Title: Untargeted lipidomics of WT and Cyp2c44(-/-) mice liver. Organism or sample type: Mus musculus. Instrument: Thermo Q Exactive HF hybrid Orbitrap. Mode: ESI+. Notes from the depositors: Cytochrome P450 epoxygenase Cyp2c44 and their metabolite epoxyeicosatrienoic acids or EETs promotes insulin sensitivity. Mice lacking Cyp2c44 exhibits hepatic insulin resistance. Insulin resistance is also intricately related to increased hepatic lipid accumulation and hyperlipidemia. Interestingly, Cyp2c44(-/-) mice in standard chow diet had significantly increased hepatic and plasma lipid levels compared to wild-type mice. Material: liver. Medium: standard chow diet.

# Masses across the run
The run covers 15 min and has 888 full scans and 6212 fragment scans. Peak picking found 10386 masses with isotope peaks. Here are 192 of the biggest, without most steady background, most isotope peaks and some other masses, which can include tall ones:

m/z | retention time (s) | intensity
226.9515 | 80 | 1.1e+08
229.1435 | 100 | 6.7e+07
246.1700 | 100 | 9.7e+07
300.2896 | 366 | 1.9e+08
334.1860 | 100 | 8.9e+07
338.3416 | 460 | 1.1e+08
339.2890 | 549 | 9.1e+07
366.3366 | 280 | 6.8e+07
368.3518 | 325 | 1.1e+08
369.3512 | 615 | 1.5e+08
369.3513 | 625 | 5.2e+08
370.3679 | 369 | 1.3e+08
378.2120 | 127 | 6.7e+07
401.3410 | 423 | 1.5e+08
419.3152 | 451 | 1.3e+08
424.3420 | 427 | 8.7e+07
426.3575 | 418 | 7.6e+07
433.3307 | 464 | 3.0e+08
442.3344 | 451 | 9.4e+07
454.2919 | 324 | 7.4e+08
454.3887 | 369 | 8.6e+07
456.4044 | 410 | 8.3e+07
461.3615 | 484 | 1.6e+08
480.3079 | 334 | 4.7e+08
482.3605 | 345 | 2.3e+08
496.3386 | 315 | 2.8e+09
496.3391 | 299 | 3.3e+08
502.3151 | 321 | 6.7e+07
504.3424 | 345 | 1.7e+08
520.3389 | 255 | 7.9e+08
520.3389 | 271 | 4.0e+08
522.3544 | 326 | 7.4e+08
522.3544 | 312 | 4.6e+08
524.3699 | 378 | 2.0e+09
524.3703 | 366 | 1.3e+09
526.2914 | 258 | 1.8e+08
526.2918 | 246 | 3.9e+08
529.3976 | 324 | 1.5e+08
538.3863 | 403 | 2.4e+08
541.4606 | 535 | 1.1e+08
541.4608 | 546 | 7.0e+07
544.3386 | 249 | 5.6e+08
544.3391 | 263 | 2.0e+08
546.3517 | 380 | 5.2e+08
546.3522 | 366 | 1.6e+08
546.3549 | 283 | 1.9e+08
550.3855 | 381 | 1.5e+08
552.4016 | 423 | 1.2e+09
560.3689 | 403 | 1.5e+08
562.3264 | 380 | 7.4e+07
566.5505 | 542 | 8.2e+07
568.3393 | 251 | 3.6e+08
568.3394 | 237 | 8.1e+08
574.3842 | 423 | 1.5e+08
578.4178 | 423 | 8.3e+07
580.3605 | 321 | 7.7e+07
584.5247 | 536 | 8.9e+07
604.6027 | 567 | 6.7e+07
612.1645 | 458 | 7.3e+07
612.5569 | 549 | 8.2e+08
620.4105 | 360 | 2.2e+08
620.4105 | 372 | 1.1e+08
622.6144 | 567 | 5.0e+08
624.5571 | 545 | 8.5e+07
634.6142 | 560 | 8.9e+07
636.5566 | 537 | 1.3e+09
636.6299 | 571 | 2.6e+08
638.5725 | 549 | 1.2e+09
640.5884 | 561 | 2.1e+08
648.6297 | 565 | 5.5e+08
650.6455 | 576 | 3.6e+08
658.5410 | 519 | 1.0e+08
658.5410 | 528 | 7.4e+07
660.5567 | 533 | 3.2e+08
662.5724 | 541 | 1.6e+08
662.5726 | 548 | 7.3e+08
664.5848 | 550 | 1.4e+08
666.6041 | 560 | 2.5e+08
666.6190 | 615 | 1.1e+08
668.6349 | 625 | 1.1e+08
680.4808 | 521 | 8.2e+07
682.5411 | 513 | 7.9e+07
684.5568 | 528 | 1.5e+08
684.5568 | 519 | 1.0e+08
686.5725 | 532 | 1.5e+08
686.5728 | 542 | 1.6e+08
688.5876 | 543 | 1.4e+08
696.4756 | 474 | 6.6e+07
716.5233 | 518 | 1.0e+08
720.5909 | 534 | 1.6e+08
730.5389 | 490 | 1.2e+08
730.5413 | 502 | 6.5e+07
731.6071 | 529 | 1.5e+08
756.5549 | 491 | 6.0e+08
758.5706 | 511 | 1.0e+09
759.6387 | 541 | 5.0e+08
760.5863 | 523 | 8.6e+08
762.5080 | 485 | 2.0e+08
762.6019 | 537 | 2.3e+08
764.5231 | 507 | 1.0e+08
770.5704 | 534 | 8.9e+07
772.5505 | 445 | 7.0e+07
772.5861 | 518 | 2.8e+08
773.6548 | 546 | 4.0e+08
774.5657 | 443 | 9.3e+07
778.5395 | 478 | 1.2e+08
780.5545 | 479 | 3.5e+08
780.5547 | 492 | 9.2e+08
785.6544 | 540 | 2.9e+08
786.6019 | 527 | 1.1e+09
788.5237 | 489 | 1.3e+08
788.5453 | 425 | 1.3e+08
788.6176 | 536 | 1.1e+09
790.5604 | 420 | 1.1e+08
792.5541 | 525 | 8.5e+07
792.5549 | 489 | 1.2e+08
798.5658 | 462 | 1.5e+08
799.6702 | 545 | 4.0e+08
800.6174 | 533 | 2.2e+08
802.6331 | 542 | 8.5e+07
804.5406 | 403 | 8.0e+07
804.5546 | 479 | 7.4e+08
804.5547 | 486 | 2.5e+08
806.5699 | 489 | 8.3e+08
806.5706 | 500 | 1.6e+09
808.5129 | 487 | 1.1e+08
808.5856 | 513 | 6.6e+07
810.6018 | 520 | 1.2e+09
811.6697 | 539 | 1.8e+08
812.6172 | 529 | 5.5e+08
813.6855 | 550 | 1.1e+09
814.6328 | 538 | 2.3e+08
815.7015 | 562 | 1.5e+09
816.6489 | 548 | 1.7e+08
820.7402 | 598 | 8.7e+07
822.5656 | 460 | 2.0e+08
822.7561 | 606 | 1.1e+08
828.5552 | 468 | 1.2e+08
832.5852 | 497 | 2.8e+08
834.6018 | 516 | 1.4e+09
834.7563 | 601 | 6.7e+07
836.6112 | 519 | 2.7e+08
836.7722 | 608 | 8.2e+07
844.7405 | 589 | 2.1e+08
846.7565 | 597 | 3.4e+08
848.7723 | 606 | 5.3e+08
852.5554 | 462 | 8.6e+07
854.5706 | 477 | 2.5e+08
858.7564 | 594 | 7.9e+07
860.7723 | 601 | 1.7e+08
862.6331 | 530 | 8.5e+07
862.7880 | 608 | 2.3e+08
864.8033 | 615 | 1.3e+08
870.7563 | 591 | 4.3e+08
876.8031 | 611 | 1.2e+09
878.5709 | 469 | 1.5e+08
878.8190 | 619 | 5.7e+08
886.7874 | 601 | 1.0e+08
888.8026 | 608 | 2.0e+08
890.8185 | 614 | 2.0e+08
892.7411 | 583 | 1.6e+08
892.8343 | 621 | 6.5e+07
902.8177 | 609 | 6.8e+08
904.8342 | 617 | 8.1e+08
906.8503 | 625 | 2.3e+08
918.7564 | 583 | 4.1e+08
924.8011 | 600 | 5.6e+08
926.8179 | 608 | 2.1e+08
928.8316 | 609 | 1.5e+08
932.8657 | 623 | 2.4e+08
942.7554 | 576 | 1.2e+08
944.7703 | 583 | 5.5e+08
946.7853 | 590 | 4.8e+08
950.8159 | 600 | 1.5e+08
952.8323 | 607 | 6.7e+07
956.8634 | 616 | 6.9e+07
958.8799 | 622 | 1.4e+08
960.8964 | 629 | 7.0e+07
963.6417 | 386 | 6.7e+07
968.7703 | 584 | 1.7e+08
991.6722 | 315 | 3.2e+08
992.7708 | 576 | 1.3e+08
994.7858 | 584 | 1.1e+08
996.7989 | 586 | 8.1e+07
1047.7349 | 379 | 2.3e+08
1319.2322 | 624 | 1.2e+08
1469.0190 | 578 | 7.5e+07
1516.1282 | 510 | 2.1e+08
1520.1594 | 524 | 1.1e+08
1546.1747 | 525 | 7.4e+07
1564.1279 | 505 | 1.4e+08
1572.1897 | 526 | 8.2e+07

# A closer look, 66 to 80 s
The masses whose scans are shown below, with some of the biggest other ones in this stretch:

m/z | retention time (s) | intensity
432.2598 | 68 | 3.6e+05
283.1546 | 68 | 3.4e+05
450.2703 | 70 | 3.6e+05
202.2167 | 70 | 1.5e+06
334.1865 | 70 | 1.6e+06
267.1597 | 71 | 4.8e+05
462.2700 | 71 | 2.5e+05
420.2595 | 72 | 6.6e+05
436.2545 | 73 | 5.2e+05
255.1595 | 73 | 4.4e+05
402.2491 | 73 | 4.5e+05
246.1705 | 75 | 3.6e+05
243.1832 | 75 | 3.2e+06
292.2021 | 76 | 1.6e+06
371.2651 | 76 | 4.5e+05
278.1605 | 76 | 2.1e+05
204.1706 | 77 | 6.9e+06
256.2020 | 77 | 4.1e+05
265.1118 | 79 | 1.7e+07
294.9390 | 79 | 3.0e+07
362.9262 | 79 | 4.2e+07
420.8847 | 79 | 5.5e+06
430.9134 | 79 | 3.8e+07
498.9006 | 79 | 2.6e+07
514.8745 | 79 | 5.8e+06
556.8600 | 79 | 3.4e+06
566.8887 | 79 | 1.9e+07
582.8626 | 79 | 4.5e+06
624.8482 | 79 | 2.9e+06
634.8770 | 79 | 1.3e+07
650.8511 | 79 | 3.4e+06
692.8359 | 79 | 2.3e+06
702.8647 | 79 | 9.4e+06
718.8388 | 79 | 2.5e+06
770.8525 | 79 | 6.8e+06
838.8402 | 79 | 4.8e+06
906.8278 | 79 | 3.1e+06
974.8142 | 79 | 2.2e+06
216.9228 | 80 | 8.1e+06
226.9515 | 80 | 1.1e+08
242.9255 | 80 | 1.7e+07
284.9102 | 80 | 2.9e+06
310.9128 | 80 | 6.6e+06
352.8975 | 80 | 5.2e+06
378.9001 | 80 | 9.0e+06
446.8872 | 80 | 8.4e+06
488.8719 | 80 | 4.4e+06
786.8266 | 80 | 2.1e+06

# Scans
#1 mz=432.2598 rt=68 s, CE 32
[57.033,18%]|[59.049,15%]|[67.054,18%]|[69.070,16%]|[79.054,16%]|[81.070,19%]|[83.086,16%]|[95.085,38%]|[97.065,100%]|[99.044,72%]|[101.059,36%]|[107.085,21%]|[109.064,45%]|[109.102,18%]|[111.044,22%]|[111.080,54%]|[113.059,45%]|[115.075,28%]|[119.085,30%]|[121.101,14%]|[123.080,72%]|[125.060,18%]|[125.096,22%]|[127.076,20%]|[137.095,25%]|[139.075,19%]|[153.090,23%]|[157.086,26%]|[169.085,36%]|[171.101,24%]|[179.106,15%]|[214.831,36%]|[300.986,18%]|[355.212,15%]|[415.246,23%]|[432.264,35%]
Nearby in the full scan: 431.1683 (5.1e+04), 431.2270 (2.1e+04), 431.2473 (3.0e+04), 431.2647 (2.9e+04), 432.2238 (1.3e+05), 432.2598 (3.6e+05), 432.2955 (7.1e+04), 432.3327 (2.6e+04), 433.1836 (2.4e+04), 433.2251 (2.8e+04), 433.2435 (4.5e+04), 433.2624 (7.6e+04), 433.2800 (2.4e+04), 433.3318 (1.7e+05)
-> Ion C21H38NO8+, likely [M+NH4]+ of C21H34O8; structure open.
Fragment ions:
- 355.212 C19H31O6+ (loss of C2H7NO2)
- 179.106 C11H15O2+
- 171.101 C9H15O3+
- 169.085 C9H13O3+
- 157.086 C8H13O3+
- 153.090 C9H13O2+
- 139.075 C8H11O2+
- 137.095 C9H13O+
- 127.076 C7H11O2+
- 125.096 C8H13O+
- 125.060 C7H9O2+
- 119.085 C9H11+
- 115.075 C6H11O2+
- 113.059 C6H9O2+
- 111.080 C7H11O+
- 111.044 C6H7O2+
- 109.102 C8H13+
- 109.064 C7H9O+
- 107.085 C8H11+
- 101.059 C5H9O2+
- 99.044 C5H7O2+
- 97.065 C6H9O+
- 95.085 C7H11+
- 83.086 C6H11+
- 81.070 C6H9+
- 79.054 C6H7+
- 69.070 C5H9+
- 67.054 C5H7+
- 59.049 C3H7O+
- 57.033 C3H5O+

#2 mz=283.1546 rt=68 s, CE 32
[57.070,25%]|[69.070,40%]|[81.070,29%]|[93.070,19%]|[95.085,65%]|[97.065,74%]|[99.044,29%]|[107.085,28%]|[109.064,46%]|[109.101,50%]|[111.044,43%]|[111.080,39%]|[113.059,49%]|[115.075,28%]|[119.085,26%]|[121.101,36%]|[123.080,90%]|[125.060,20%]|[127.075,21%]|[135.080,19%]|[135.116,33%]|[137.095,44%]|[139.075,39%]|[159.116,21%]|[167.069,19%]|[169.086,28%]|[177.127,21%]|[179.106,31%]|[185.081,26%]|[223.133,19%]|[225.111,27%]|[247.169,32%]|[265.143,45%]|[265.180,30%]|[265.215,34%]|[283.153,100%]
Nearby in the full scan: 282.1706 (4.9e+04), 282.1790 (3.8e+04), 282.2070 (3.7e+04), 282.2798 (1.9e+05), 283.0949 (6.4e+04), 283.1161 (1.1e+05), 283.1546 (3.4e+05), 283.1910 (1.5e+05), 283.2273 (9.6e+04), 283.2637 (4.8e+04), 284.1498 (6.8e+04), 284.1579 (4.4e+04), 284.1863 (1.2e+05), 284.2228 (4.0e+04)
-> Ion C15H23O5+, likely [M+H]+ of C15H22O5; structure open. The spectrum may be mixed.
Fragment ions:
- 283.153 precursor
- 265.143 C15H21O4+ (loss of H2O)
- 225.111 C12H17O4+ (loss of C3H6O)
- 223.133 C13H19O3+ (loss of C2H4O2)
- 185.081 C9H13O4+ (loss of C6H10O)
- 179.106 C11H15O2+
- 177.127 C12H17O+
- 169.086 C9H13O3+
- 167.069 C9H11O3+
- 159.116 C12H15+
- 139.075 C8H11O2+
- 137.095 C9H13O+
- 135.116 C10H15+
- 135.080 C9H11O+
- 127.075 C7H11O2+
- 125.060 C7H9O2+
- 119.085 C9H11+
- 115.075 C6H11O2+
- 113.059 C6H9O2+
- 111.080 C7H11O+
- 111.044 C6H7O2+
- 109.101 C8H13+
- 109.064 C7H9O+
- 107.085 C8H11+
- 99.044 C5H7O2+
- 97.065 C6H9O+
- 95.085 C7H11+
- 93.070 C7H9+
- 81.070 C6H9+
- 69.070 C5H9+
- 57.070 C4H9+

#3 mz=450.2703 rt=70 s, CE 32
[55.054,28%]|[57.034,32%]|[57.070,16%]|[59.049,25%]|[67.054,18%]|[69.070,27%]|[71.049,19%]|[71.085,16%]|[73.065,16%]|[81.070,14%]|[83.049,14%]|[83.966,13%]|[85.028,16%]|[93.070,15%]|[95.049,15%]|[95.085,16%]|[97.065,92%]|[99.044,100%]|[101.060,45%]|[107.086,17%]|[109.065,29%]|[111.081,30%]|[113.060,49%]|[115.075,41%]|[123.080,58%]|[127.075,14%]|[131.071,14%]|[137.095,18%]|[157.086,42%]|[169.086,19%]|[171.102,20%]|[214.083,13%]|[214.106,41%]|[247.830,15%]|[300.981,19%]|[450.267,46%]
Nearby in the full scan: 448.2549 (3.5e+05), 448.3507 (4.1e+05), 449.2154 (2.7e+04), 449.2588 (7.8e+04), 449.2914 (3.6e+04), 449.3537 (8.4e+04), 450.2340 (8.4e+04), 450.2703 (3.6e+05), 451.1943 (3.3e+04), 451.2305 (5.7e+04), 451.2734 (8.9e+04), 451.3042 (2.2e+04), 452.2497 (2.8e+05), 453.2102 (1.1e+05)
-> The ion is C21H40NO9+.
Fragment ions:
- 450.267 precursor
- 214.106 C10H16NO4+
- 214.083 C10H14O5+•
- 171.102 C9H15O3+
- 169.086 C9H13O3+
- 157.086 C8H13O3+
- 137.095 C9H13O+
- 131.071 C6H11O3+
- 127.075 C7H11O2+
- 115.075 C6H11O2+
- 113.060 C6H9O2+
- 111.081 C7H11O+
- 109.065 C7H9O+
- 107.086 C8H11+
- 101.060 C5H9O2+
- 99.044 C5H7O2+
- 97.065 C6H9O+
- 95.085 C7H11+
- 95.049 C6H7O+
- 93.070 C7H9+
- 85.028 C4H5O2+
- 83.049 C5H7O+
- 81.070 C6H9+
- 73.065 C4H9O+
- 71.085 C5H11+
- 71.049 C4H7O+
- 69.070 C5H9+
- 67.054 C5H7+
- 59.049 C3H7O+
- 57.070 C4H9+
- 57.034 C3H5O+
- 55.054 C4H7+

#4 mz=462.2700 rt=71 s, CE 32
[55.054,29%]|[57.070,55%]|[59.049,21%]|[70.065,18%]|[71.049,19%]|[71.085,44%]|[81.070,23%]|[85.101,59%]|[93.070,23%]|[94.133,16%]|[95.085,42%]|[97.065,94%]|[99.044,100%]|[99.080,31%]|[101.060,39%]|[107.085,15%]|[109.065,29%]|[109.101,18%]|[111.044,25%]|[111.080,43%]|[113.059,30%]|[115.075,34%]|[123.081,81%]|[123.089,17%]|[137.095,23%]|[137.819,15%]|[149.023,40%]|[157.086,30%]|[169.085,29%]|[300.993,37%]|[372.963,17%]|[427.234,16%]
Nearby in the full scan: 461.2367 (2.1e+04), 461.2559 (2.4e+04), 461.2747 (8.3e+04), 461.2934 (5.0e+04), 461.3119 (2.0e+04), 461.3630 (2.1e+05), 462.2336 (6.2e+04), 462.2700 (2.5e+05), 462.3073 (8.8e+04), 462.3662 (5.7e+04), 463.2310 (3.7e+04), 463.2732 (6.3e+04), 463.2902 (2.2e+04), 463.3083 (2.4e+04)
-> Neutral losses: H2O + NH3 to 427.234. Ranked ion formulas (unconfirmed): C22H40NO9+, score 0.57. Under C22H40NO9+: peaks explained: 427.234 C22H35O8+, 169.085 C9H13O3+, 157.086 C8H13O3+, 149.023 C8H5O3+, 137.095 C9H13O+, 115.075 C6H11O2+, 113.059 C6H9O2+, 111.080 C7H11O+, 111.044 C6H7O2+, 109.101 C8H13+, 109.065 C7H9O+, 107.085 C8H11+, 101.060 C5H9O2+, 99.080 C6H11O+, 99.044 C5H7O2+, 97.065 C6H9O+, 95.085 C7H11+, 93.070 C7H9+, 85.101 C6H13+, 81.070 C6H9+, 71.085 C5H11+, 71.049 C4H7O+, 59.049 C3H7O+, 57.070 C4H9+, 55.054 C4H7+. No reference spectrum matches.

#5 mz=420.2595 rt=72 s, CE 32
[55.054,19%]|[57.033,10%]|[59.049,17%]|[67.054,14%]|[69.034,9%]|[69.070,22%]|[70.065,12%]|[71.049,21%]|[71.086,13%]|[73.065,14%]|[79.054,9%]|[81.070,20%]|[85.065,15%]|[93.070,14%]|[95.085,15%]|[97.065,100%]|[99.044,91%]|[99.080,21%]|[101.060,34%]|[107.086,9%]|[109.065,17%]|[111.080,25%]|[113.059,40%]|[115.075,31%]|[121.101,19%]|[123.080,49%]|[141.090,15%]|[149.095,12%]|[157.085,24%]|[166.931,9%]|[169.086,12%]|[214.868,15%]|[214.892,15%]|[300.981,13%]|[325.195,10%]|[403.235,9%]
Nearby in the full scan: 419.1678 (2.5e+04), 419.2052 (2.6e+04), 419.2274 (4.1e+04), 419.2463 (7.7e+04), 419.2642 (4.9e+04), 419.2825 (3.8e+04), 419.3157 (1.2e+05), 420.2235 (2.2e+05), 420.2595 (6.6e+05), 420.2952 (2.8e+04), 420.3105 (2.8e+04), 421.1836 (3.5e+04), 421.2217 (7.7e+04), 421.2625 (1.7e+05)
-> Ion C20H38NO8+, likely [M+NH4]+ of C20H34O8; structure open.
Fragment ions:
- 169.086 C9H13O3+
- 157.085 C8H13O3+
- 149.095 C10H13O+
- 141.090 C8H13O2+
- 115.075 C6H11O2+
- 113.059 C6H9O2+
- 111.080 C7H11O+
- 109.065 C7H9O+
- 107.086 C8H11+
- 101.060 C5H9O2+
- 99.080 C6H11O+
- 99.044 C5H7O2+
- 97.065 C6H9O+
- 95.085 C7H11+
- 93.070 C7H9+
- 85.065 C5H9O+
- 81.070 C6H9+
- 79.054 C6H7+
- 73.065 C4H9O+
- 71.086 C5H11+
- 71.049 C4H7O+
- 69.070 C5H9+
- 69.034 C4H5O+
- 67.054 C5H7+
- 59.049 C3H7O+
- 57.033 C3H5O+
- 55.054 C4H7+

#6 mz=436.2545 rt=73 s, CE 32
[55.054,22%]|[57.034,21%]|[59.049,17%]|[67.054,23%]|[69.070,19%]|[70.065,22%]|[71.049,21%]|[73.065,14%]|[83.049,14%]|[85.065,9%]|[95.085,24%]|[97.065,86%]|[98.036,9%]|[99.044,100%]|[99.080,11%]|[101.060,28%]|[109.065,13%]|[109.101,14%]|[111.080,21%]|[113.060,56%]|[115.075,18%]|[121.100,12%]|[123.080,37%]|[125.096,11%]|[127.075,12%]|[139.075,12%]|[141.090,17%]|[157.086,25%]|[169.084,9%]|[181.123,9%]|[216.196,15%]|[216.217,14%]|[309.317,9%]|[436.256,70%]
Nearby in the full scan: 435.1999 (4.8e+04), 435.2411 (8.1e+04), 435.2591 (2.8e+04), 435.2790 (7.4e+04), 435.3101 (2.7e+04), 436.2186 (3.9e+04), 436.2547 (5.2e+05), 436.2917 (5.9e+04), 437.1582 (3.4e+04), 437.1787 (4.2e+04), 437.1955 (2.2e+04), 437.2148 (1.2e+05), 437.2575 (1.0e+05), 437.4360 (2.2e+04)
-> Tentative composition C20H38NO9+.
Fragment ions:
- 436.256 precursor
- 216.196 C12H26NO2+
- 181.123 C11H17O2+
- 157.086 C8H13O3+
- 141.090 C8H13O2+
- 139.075 C8H11O2+
- 127.075 C7H11O2+
- 125.096 C8H13O+
- 115.075 C6H11O2+
- 113.060 C6H9O2+
- 111.080 C7H11O+
- 109.101 C8H13+
- 109.065 C7H9O+
- 101.060 C5H9O2+
- 99.080 C6H11O+
- 99.044 C5H7O2+
- 97.065 C6H9O+
- 95.085 C7H11+
- 85.065 C5H9O+
- 83.049 C5H7O+
- 73.065 C4H9O+
- 71.049 C4H7O+
- 69.070 C5H9+
- 67.054 C5H7+
- 59.049 C3H7O+
- 57.034 C3H5O+
- 55.054 C4H7+

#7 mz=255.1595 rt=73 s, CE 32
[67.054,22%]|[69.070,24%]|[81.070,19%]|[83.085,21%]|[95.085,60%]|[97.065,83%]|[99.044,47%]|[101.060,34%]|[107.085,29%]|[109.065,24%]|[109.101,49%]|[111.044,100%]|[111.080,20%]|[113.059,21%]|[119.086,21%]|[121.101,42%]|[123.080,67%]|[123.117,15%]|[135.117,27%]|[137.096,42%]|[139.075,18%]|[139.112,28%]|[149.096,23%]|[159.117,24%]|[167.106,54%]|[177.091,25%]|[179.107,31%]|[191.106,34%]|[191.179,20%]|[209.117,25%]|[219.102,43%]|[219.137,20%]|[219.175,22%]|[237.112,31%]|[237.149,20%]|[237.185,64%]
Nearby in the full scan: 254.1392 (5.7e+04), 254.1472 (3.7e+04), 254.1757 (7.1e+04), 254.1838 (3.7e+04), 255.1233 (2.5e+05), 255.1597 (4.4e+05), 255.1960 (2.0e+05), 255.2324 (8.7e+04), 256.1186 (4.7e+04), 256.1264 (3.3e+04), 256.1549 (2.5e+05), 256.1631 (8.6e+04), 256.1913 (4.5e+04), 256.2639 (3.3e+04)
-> Ion C14H23O4+, likely [M+H]+ of C14H22O4; structure open. The spectrum may be mixed.
Fragment ions:
- 237.149 C14H21O3+ (loss of H2O)
- 219.137 C14H19O2+ (loss of 2 H2O)
- 209.117 C12H17O3+ (loss of C2H6O)
- 191.106 C12H15O2+
- 179.107 C11H15O2+ (loss of C3H8O2)
- 177.091 C11H13O2+
- 167.106 C10H15O2+ (loss of C4H8O2)
- 159.117 C12H15+
- 149.096 C10H13O+
- 139.112 C9H15O+
- 139.075 C8H11O2+
- 137.096 C9H13O+
- 135.117 C10H15+
- 119.086 C9H11+
- 113.059 C6H9O2+
- 111.080 C7H11O+
- 111.044 C6H7O2+
- 109.101 C8H13+
- 109.065 C7H9O+
- 107.085 C8H11+
- 101.060 C5H9O2+
- 99.044 C5H7O2+
- 97.065 C6H9O+
- 95.085 C7H11+
- 83.085 C6H11+
- 81.070 C6H9+
- 69.070 C5H9+
- 67.054 C5H7+

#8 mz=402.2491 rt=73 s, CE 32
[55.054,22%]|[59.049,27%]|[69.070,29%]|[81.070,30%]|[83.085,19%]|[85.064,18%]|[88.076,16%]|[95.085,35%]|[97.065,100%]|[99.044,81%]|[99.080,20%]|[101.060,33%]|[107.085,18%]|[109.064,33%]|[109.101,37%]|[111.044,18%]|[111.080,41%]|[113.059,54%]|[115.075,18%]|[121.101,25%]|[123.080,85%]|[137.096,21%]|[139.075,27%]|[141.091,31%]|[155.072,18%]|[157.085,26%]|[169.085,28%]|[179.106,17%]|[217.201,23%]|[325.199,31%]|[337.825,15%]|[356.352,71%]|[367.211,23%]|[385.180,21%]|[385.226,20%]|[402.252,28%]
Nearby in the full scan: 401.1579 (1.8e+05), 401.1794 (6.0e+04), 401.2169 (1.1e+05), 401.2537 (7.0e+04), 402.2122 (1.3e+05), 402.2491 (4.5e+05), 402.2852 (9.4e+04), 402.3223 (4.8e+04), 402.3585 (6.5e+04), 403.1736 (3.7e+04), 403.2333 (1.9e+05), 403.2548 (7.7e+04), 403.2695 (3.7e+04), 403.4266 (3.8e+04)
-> Tentative composition C20H36NO7+.
Fragment ions:
- 402.252 precursor
- 367.211 C20H31O6+ (loss of H2O + NH3)
- 325.199 C18H29O5+ (loss of C2H7NO2)
- 179.106 C11H15O2+
- 169.085 C9H13O3+
- 157.085 C8H13O3+
- 155.072 C11H9N+•
- 141.091 C8H13O2+
- 139.075 C8H11O2+
- 137.096 C9H13O+
- 115.075 C6H11O2+
- 113.059 C6H9O2+
- 111.080 C7H11O+
- 111.044 C6H7O2+
- 109.101 C8H13+
- 109.064 C7H9O+
- 107.085 C8H11+
- 101.060 C5H9O2+
- 99.080 C6H11O+
- 99.044 C5H7O2+
- 97.065 C6H9O+
- 95.085 C7H11+
- 85.064 C5H9O+
- 83.085 C6H11+
- 81.070 C6H9+
- 69.070 C5H9+
- 59.049 C3H7O+
- 55.054 C4H7+

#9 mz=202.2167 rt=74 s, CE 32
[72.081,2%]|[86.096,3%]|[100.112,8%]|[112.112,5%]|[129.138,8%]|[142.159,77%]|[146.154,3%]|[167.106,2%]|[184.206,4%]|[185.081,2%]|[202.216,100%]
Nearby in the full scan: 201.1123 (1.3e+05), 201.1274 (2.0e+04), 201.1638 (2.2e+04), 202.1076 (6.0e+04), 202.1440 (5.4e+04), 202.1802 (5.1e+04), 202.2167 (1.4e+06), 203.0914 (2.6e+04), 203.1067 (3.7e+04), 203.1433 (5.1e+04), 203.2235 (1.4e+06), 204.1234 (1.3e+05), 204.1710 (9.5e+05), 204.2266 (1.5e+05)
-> Ion C12H28NO+, likely [M+H]+ of C12H27NO; structure open.
Chance of each structure for C12H27NO [M+H]+:
- 4-(dibutylamino)butan-2-ol, CCCCN(CCCC)CCC(C)O (in silico) (0.16)
- not listed (0.84)
Fragment ions:
- 202.216 precursor
- 184.206 C12H26N+ (loss of H2O)
- 142.159 C9H20N+ (loss of C3H8O)
- 100.112 C6H14N+

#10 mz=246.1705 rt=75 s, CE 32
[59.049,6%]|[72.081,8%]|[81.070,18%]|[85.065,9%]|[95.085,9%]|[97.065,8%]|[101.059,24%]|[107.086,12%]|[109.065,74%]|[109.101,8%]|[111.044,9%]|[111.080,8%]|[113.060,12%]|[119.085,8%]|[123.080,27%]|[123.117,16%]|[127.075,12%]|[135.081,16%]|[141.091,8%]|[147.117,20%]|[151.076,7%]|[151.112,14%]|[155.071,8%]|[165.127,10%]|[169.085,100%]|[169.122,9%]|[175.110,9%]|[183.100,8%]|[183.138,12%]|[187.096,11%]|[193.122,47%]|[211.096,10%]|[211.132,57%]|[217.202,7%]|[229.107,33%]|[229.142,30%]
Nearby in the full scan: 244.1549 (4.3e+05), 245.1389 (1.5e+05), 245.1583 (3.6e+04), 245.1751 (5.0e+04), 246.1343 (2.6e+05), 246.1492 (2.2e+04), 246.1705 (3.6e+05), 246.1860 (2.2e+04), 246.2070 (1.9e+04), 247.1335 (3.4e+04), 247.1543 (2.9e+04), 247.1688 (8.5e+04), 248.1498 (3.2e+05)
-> Ion C12H24NO4+, likely [M+NH4]+ of C12H20O4; structure open.
Fragment ions:
- 229.142 C12H21O4+ (loss of NH3)
- 211.132 C12H19O3+ (loss of H2O + NH3)
- 193.122 C12H17O2+ (loss of 2 H2O + NH3)
- 187.096 C9H15O4+ (loss of C3H9N)
- 183.138 C11H19O2+ (loss of CH5NO2)
- 183.100 C10H15O3+
- 175.110 C12H15O+
- 169.122 C10H17O2+ (loss of C2H7NO2)
- 169.085 C9H13O3+
- 165.127 C11H17O+
- 151.112 C10H15O+
- 151.076 C9H11O2+
- 147.117 C11H15+
- 141.091 C8H13O2+
- 135.081 C9H11O+
- 127.075 C7H11O2+
- 119.085 C9H11+
- 113.060 C6H9O2+
- 111.080 C7H11O+
- 111.044 C6H7O2+
- 109.101 C8H13+
- 109.065 C7H9O+
- 107.086 C8H11+
- 101.059 C5H9O2+
- 97.065 C6H9O+
- 95.085 C7H11+
- 85.065 C5H9O+
- 81.070 C6H9+
- 59.049 C3H7O+

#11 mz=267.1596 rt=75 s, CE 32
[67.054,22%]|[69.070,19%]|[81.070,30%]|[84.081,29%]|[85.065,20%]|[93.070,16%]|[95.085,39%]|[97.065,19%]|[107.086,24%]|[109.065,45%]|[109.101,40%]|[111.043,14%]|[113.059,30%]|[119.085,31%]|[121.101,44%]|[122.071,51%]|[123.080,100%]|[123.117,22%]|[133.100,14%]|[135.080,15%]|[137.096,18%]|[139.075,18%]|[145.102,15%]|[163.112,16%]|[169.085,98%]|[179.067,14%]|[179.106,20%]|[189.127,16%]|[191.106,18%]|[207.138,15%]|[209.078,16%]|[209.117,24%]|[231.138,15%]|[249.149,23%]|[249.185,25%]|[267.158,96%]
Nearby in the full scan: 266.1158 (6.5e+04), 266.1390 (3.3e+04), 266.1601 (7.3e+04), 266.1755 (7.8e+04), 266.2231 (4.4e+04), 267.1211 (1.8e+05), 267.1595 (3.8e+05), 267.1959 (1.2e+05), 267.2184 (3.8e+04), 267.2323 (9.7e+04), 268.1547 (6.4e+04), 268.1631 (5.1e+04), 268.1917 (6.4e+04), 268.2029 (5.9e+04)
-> Low-mass fragments fit 163.112 C11H15O+, 145.102 C11H13+, 133.100 C10H13+, 119.085 C9H11+, 109.101 C8H13+, 107.086 C8H11+, 95.085 C7H11+, 93.070 C7H9+, 84.081 C5H10N+, 81.070 C6H9+, 69.070 C5H9+, 67.054 C5H7+. Formula: undetermined. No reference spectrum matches. The spectrum may be mixed.

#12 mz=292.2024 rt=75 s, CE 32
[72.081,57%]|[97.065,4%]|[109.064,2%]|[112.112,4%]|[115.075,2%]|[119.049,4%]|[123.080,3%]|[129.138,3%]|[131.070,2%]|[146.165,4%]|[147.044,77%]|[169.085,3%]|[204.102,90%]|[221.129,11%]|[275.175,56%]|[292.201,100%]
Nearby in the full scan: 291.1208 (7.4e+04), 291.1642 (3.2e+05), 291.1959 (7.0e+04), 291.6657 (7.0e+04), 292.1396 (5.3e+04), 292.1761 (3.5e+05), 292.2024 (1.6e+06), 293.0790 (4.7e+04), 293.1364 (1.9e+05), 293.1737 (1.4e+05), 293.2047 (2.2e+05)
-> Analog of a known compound (NCCCCNCCCNC(=O)C=Cc1ccccc1); mass difference +15.9949, +O. That gives C16H25N3O2 ([M+H]+). Probably an extra oxygen (hydroxylated or oxidized form); the site is not known. Treat the relationship as a lead only.
Fragment ions:
- 292.201 precursor
- 275.175 C16H23N2O2+ (loss of NH3)
- 221.129 C12H17N2O2+ (loss of C4H9N)
- 204.102 C12H14NO2+ (loss of C4H12N2)
- 147.044 C9H7O2+
- 119.049 C8H7O+
- 112.112 C7H14N+
- 72.081 C4H10N+

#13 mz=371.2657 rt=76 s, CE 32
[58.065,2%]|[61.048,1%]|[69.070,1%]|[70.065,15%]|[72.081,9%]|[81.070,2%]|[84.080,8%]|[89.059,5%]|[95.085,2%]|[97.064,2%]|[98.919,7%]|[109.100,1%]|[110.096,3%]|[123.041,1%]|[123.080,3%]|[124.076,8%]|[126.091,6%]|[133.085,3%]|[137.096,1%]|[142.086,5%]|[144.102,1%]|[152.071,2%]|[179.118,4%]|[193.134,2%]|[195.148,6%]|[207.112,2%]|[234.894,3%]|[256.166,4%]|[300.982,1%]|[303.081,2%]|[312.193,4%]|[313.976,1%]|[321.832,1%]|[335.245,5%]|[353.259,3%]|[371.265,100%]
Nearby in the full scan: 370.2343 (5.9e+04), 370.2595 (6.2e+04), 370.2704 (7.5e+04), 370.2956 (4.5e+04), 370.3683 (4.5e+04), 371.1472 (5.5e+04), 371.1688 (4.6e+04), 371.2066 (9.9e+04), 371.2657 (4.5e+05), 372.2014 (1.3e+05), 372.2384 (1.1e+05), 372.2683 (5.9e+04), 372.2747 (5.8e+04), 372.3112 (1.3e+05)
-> Neutral losses: 2 H2O to 335.245, C3H9N to 312.193. Low-mass fragments fit 152.071 C8H10NO2+, 110.096 C7H12N+, 95.085 C7H11+, 89.059 C4H9O2+, 84.080 C5H10N+, 81.070 C6H9+, 72.081 C4H10N+, 70.065 C4H8N+, 69.070 C5H9+, 58.065 C3H8N+. Ranked ion formulas (unconfirmed): C18H35N4O4+, score 0.30. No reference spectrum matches.

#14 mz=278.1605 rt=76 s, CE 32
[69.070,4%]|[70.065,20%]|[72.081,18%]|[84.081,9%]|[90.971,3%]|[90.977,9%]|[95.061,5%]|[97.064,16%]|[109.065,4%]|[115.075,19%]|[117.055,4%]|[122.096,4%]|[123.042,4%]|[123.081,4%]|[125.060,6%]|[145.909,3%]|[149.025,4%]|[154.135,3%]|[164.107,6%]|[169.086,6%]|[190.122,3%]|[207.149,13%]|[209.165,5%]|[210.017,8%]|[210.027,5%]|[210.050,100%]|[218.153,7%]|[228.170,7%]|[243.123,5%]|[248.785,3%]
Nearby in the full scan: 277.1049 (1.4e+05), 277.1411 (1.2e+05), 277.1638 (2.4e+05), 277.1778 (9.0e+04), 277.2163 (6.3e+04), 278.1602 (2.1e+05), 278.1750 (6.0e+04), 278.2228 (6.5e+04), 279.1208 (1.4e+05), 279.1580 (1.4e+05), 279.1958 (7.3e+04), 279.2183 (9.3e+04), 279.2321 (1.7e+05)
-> Low-mass fragments fit 95.061 C5H7N2+, 84.081 C5H10N+, 72.081 C4H10N+, 70.065 C4H8N+. Formula: undetermined. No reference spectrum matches. The spectrum may be mixed.

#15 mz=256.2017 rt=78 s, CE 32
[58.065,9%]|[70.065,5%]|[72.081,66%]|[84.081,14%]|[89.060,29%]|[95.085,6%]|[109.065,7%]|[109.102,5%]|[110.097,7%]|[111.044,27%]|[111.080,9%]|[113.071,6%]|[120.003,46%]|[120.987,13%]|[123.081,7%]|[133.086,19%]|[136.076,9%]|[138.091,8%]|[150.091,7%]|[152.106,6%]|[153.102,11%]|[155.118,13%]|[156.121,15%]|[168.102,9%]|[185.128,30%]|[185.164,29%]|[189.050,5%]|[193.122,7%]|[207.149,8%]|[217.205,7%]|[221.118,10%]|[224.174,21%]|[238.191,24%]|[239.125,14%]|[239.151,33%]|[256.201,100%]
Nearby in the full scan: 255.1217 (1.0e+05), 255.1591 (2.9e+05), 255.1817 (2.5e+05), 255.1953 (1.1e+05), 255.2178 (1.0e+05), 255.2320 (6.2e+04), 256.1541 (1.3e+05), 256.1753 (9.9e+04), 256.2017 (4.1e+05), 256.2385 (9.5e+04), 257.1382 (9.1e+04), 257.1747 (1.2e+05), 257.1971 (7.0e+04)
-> Tentative composition C13H26N3O2+. Another ion of the same compound would help confirm this. The spectrum may be mixed.
Fragment ions:
- 256.201 precursor
- 238.191 C13H24N3O+ (loss of H2O)
- 207.149 C12H19N2O+
- 185.164 C10H21N2O+ (loss of C3H5NO)
- 185.128 C9H17N2O2+ (loss of C4H9N)
- 168.102 C9H14NO2+ (loss of C4H12N2)
- 155.118 C8H15N2O+
- 153.102 C8H13N2O+
- 152.106 C9H14NO+
- 138.091 C8H12NO+
- 136.076 C8H10NO+
- 113.071 C5H9N2O+
- 111.080 C7H11O+
- 111.044 C6H7O2+
- 110.097 C7H12N+
- 109.102 C8H13+
- 109.065 C7H9O+
- 95.085 C7H11+
- 84.081 C5H10N+
- 72.081 C4H10N+
- 70.065 C4H8N+
- 58.065 C3H8N+

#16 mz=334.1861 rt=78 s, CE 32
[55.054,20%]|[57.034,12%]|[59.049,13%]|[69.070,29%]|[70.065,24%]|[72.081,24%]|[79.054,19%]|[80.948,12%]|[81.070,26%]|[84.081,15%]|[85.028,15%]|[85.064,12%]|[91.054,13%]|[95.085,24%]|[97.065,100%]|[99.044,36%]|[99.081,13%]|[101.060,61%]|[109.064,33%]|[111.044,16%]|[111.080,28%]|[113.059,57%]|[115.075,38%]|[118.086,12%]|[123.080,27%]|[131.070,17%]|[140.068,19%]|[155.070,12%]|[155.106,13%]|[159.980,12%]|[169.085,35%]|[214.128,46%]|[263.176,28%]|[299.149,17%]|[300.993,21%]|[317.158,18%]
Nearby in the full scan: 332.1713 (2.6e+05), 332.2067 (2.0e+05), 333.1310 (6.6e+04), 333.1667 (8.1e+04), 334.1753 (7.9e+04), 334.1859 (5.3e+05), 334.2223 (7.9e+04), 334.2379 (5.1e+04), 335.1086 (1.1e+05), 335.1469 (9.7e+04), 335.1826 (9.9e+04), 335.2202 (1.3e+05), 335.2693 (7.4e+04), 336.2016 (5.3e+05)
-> The ion is C15H28NO7+. This scan alone may not settle the call.
Fragment ions:
- 317.158 C15H25O7+ (loss of NH3)
- 299.149 C15H23O6+ (loss of H2O + NH3)
- 169.085 C9H13O3+
- 155.106 C9H15O2+
- 155.070 C8H11O3+
- 131.070 C6H11O3+
- 115.075 C6H11O2+
- 113.059 C6H9O2+
- 111.080 C7H11O+
- 111.044 C6H7O2+
- 109.064 C7H9O+
- 101.060 C5H9O2+
- 99.081 C6H11O+
- 99.044 C5H7O2+
- 97.065 C6H9O+
- 95.085 C7H11+
- 91.054 C7H7+
- 85.064 C5H9O+
- 85.028 C4H5O2+
- 81.070 C6H9+
- 79.054 C6H7+
- 69.070 C5H9+
- 59.049 C3H7O+
- 57.034 C3H5O+
- 55.054 C4H7+

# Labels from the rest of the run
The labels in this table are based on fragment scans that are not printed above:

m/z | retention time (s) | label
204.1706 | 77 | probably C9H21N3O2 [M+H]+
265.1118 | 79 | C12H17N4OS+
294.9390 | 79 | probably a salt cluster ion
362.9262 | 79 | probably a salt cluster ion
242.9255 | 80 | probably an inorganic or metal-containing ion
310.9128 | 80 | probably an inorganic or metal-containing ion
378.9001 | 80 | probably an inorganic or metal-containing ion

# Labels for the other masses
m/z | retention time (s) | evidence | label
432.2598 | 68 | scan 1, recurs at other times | probably C21H34O8 [M+NH4]+ (perhaps background, or a peak's tail)
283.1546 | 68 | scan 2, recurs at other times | probably C15H22O5 [M+H]+ (the spectrum may be mixed) (perhaps background, or a peak's tail)
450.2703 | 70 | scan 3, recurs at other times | C21H40NO9+ (perhaps background, or a peak's tail)
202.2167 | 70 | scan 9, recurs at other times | probably C12H27NO [M+H]+ (perhaps background, or a peak's tail)
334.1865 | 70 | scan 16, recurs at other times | probably C15H28NO7+ (perhaps background, or a peak's tail)
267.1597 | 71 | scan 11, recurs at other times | no label (perhaps background, or a peak's tail)
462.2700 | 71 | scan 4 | no label
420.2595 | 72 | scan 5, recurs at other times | probably C20H34O8 [M+NH4]+ (perhaps background, or a peak's tail)
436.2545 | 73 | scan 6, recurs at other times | tentatively C20H38NO9+ (perhaps background, or a peak's tail)
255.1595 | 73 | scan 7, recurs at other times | probably C14H22O4 [M+H]+ (the spectrum may be mixed) (perhaps background, or a peak's tail)
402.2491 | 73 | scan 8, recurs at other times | tentatively C20H36NO7+ (perhaps background, or a peak's tail)
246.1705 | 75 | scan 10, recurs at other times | probably C12H20O4 [M+NH4]+ (perhaps background, or a peak's tail)
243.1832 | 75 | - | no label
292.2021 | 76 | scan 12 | probably C16H25N3O2 [M+H]+
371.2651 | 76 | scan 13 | no label
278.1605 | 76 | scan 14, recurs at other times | no label (perhaps background, or a peak's tail)
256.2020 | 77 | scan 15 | tentatively C13H26N3O2+ (the spectrum may be mixed)
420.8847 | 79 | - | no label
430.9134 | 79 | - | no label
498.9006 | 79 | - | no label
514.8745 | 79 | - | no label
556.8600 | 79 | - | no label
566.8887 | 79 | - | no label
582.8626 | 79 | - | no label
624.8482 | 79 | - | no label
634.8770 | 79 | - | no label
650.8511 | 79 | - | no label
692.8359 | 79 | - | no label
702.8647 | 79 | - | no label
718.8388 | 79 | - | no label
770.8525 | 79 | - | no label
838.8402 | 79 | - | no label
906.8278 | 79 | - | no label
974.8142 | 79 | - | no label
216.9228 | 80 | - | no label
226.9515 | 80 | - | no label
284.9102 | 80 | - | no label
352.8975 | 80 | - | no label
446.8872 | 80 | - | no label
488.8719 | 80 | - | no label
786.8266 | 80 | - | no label